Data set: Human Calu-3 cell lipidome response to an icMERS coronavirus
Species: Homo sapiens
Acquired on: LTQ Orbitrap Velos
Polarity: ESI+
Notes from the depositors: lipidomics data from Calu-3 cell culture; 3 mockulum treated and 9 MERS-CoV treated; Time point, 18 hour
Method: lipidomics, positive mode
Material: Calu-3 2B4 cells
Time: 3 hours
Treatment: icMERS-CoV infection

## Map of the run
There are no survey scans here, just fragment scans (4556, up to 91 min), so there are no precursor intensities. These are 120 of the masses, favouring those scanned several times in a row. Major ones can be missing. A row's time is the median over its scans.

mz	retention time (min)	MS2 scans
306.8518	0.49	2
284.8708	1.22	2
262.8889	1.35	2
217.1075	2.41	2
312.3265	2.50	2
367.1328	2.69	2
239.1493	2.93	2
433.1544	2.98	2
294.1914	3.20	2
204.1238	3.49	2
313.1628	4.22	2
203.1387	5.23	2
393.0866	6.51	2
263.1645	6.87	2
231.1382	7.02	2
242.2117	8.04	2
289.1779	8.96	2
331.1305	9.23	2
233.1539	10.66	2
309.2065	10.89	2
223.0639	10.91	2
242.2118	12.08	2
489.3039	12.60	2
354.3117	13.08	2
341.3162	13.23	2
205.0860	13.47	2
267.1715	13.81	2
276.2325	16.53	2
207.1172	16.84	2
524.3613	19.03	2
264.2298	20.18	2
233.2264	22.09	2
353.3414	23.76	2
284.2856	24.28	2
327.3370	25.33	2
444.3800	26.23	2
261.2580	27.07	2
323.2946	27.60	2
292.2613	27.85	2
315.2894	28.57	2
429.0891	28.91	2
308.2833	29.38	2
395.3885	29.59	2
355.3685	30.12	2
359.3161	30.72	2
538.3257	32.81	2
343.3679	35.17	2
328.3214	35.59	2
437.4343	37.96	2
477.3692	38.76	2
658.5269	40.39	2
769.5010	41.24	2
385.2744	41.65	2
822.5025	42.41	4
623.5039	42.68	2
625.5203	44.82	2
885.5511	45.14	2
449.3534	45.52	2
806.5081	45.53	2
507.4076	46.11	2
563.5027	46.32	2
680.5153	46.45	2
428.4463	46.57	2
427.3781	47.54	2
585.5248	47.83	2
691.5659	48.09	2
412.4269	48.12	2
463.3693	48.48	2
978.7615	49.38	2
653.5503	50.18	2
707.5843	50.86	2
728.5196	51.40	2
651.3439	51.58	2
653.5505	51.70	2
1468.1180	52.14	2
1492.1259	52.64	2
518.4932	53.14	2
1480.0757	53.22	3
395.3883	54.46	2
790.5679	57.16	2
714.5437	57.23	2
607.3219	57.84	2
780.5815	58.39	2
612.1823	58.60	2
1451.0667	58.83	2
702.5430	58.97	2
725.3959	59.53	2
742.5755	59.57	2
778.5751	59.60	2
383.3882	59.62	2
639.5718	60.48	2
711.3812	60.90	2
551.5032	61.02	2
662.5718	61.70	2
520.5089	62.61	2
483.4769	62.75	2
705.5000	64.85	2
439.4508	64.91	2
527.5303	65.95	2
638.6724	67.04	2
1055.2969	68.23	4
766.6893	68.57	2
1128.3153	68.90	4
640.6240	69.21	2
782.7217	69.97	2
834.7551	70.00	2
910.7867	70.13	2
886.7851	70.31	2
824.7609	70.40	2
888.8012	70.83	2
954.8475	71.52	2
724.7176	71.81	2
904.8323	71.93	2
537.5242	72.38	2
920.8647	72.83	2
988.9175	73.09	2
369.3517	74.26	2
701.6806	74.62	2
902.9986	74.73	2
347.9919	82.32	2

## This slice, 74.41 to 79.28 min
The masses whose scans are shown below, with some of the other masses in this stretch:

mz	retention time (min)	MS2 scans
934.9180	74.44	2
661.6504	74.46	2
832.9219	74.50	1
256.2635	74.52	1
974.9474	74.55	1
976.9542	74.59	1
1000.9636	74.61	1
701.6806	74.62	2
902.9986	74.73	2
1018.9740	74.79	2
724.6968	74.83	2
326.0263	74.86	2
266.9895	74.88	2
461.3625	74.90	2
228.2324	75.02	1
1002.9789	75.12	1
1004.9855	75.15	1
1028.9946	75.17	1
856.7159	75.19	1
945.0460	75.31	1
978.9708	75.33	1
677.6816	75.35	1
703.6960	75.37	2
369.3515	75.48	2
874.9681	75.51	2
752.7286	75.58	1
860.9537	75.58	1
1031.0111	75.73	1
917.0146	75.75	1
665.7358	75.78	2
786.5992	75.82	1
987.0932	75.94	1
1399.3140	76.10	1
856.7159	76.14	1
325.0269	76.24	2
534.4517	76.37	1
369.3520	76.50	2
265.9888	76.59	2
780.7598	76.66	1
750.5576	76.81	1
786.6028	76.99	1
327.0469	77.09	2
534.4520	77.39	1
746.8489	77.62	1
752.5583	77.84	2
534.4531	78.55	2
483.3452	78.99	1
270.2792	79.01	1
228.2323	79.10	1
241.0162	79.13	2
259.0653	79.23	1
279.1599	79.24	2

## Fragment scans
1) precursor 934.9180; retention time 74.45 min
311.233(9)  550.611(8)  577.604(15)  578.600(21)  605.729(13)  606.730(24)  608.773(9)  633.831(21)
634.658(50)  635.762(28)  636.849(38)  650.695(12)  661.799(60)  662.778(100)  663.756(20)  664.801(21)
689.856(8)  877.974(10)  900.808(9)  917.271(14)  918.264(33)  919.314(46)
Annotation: Best ion formula, uncertain: C60H120NO5+. This scan alone may not settle the call.

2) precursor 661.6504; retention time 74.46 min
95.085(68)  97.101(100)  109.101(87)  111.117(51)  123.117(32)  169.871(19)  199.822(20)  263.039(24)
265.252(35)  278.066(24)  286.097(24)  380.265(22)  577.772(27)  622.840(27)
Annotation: Best ion formula, uncertain: C44H85O3+. Estimated probability 0.51.
Assigned peaks: 123.117: C9H15+; 111.117: C8H15+; 109.101: C8H13+; 97.101: C7H13+; 95.085: C7H11+
Ranked candidates for C44H84O3 [M+H]+: 10% 26-hydroxyhexacosyl (9Z,12Z)-octadeca-9,12-dienoate, CCCCCC=CCC=CCCCCCCCC(=O)OCCCCCCCCCCCCCCCCCCCCCCCCCCO; 3% docos-13-enoyl docosanoate, CCCCCCCCC=CCCCCCCCCCCCC(=O)OC(=O)CCCCCCCCCCCCCCCCCCCCC; 87% not listed

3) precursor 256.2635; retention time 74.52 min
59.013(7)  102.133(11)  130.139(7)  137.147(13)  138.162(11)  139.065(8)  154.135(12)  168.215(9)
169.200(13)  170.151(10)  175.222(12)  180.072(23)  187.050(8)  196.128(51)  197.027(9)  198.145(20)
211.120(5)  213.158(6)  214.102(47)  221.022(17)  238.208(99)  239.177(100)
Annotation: Best ion formula, uncertain: C16H34NO+. Some main peaks are unassigned, so the spectrum may be mixed.

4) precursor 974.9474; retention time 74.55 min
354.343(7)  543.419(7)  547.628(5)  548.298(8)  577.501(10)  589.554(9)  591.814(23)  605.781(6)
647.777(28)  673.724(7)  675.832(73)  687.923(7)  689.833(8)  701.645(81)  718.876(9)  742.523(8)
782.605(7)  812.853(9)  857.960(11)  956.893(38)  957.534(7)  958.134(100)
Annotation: Best ion formula, uncertain: C63H124NO5+. This scan alone may not settle the call.

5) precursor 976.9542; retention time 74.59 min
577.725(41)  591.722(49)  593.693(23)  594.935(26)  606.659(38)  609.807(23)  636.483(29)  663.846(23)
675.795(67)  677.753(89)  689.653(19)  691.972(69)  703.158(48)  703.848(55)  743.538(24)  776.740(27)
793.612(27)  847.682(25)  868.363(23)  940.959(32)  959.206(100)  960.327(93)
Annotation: Best ion formula, uncertain: C63H124NO5+. What was isolated is the M+2 isotope of that ion.

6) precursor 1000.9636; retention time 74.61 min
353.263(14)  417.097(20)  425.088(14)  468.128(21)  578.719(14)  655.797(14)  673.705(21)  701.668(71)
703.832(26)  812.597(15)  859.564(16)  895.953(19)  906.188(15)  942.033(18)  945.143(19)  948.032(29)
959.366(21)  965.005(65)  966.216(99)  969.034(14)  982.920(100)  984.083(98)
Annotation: Best ion formula, uncertain: C65H126NO5+. This scan alone may not settle the call.

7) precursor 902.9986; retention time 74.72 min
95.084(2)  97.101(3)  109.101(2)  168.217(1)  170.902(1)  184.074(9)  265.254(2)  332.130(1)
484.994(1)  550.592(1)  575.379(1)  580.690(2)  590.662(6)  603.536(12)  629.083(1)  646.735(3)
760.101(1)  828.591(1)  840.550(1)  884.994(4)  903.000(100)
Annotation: By mass alone: 109.101 C8H13+, 97.101 C7H13+.

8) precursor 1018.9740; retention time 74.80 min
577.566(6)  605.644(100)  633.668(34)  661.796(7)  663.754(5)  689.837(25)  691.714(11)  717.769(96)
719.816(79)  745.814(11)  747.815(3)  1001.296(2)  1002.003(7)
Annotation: Best ion formula, uncertain: C65H128NO6+. This scan alone may not settle the call.

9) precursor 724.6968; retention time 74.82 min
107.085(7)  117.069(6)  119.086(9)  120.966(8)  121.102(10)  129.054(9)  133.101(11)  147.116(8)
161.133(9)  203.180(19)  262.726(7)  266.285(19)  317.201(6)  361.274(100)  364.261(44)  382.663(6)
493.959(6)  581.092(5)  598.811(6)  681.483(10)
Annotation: Best ion formula, uncertain: C49H90NO2+. This scan alone may not settle the call.

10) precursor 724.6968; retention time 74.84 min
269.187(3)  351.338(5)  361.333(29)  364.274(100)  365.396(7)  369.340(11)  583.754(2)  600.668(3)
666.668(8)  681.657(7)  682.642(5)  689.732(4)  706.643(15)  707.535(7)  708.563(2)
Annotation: Best ion formula, uncertain: C49H90NO2+. This scan alone may not settle the call.

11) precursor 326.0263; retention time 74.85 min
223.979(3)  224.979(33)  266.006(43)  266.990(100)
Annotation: Tentative formulas, best first: C14H7F3NO5+ 0.14. Losses from the precursor: C2H4O2 to 266.006.

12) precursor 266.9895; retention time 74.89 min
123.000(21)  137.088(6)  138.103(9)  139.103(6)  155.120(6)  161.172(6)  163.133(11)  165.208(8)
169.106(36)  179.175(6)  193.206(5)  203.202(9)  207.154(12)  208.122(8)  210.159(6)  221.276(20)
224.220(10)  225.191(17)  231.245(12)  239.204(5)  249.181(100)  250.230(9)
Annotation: Likely inorganic or metal-containing ion. This scan alone may not settle the call. Estimated probability 0.78.

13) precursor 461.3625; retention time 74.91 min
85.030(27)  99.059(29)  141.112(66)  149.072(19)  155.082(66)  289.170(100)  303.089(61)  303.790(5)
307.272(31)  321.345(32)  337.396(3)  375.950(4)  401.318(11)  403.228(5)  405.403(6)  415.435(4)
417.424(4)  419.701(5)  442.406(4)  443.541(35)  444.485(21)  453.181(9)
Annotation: Best ion formula, uncertain: C29H49O4+. This scan alone may not settle the call. Some main peaks are unassigned, so the spectrum may be mixed.

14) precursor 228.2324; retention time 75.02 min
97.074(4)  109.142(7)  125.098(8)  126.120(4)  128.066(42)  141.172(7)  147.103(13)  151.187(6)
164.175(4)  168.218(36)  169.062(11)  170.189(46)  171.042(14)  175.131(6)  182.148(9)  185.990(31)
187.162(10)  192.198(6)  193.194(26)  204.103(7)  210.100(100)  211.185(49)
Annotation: Best ion formula, uncertain: C14H30NO+. Some main peaks are unassigned, so the spectrum may be mixed.

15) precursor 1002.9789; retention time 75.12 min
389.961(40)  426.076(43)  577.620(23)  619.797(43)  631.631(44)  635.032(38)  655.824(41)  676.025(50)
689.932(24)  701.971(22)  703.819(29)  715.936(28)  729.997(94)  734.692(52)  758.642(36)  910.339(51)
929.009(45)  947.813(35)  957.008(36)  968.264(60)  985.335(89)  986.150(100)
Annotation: Best ion formula, uncertain: C65H128NO5+. This scan alone may not settle the call. Some main peaks are unassigned, so the spectrum may be mixed.

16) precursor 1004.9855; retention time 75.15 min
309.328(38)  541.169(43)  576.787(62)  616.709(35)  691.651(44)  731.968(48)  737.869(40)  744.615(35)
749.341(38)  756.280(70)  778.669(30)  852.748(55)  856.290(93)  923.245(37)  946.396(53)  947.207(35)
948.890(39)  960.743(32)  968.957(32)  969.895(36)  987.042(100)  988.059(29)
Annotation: Best ion formula, uncertain: C65H128NO5+. What was isolated is the M+2 isotope of that ion.

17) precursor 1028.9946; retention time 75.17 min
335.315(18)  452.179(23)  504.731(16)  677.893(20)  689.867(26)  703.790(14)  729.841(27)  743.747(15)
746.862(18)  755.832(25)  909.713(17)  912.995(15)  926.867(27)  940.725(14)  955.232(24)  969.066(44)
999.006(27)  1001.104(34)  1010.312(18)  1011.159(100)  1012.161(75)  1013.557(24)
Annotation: Best ion formula, uncertain: C67H130NO5+. This scan alone may not settle the call.

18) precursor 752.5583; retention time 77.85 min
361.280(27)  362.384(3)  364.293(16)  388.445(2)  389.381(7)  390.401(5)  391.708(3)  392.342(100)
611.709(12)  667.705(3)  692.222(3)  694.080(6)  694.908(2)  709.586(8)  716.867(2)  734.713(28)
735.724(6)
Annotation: Best ion formula, uncertain: C43H79NO7P+. Estimated probability 0.74. Likely class: Glycerophospholipids.

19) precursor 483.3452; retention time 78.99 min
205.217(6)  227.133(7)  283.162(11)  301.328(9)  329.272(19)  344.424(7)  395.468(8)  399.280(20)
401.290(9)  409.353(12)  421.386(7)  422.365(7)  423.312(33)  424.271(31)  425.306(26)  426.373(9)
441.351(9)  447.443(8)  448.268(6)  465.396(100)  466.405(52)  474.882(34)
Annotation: Best ion formula, uncertain: C29H48NaO4+. This scan alone may not settle the call.

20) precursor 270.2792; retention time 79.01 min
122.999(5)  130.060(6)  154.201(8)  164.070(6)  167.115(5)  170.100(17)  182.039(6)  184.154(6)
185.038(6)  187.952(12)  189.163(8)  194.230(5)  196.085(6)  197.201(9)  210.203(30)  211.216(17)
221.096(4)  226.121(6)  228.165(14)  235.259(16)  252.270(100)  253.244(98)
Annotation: C17H36NO+; most likely C17H35NO as [M+H]+. No structure assigned. Some main peaks are unassigned, so the spectrum may be mixed.

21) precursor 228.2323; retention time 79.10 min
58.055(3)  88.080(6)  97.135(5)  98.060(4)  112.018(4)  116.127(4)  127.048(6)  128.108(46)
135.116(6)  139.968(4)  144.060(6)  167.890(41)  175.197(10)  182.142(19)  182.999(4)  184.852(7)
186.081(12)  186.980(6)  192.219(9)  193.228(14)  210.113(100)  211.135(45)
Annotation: Best ion formula, uncertain: C14H30NO+. Some main peaks are unassigned, so the spectrum may be mixed.

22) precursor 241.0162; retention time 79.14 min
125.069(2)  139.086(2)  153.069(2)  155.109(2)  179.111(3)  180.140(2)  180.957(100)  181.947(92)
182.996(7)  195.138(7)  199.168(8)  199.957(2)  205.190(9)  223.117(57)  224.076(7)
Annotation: Likely inorganic or metal-containing ion. Estimated probability 0.80.

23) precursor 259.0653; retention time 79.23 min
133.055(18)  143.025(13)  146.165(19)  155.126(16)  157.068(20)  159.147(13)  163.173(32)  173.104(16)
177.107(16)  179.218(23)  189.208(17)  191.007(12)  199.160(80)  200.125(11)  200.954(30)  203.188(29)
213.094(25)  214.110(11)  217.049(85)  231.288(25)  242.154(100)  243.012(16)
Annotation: Not annotated.

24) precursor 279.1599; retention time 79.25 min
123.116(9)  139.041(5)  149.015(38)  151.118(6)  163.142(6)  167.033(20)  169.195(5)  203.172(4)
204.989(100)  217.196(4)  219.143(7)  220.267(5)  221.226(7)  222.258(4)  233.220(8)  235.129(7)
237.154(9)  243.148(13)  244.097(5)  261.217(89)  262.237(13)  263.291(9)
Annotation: Composition C16H23O4+; not identified further. This scan alone may not settle the call. Some main peaks are unassigned, so the spectrum may be mixed.

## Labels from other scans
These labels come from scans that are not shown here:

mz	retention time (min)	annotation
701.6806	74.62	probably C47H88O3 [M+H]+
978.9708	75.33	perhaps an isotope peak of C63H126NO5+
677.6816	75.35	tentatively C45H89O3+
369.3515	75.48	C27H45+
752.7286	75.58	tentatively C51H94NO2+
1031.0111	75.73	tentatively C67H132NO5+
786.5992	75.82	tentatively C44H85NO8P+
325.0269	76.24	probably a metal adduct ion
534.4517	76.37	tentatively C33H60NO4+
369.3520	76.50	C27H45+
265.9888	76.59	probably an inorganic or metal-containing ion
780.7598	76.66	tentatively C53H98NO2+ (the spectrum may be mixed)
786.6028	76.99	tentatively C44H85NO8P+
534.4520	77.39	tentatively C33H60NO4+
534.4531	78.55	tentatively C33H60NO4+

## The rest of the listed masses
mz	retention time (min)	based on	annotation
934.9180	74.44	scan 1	tentatively C60H120NO5+
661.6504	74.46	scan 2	tentatively C44H85O3+
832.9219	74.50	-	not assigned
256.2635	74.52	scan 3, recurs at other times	tentatively C16H34NO+ (the spectrum may be mixed) (perhaps background, or a peak's tail)
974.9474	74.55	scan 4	tentatively C63H124NO5+
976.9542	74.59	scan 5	perhaps an isotope peak of C63H124NO5+
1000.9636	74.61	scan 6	tentatively C65H126NO5+
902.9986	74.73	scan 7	not assigned
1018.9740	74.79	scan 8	tentatively C65H128NO6+
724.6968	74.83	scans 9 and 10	tentatively C49H90NO2+
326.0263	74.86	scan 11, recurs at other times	not assigned (perhaps background, or a peak's tail)
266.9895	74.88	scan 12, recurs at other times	probably an inorganic or metal-containing ion (perhaps background, or a peak's tail)
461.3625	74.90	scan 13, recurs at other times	tentatively C29H49O4+ (the spectrum may be mixed) (perhaps background, or a peak's tail)
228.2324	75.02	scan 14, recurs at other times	tentatively C14H30NO+ (the spectrum may be mixed) (perhaps background, or a peak's tail)
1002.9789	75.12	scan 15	tentatively C65H128NO5+ (the spectrum may be mixed)
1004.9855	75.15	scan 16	perhaps an isotope peak of C65H128NO5+
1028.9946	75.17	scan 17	tentatively C67H130NO5+
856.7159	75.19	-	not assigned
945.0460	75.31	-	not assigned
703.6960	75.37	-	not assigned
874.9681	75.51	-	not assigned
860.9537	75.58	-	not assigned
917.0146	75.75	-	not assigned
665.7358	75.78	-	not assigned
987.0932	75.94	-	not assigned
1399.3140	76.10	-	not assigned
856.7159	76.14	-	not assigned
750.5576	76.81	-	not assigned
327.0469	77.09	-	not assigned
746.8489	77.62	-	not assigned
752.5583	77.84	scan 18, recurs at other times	tentatively C43H79NO7P+ (perhaps background, or a peak's tail)
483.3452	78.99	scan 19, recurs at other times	tentatively C29H48NaO4+ (perhaps background, or a peak's tail)
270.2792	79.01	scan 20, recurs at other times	probably C17H35NO [M+H]+ (the spectrum may be mixed) (perhaps background, or a peak's tail)
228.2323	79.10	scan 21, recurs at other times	tentatively C14H30NO+ (the spectrum may be mixed) (perhaps background, or a peak's tail)
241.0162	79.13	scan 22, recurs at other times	probably an inorganic or metal-containing ion (perhaps background, or a peak's tail)
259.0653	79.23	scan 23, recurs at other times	not assigned (perhaps background, or a peak's tail)
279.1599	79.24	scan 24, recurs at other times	probably C16H23O4+ (the spectrum may be mixed) (perhaps background, or a peak's tail)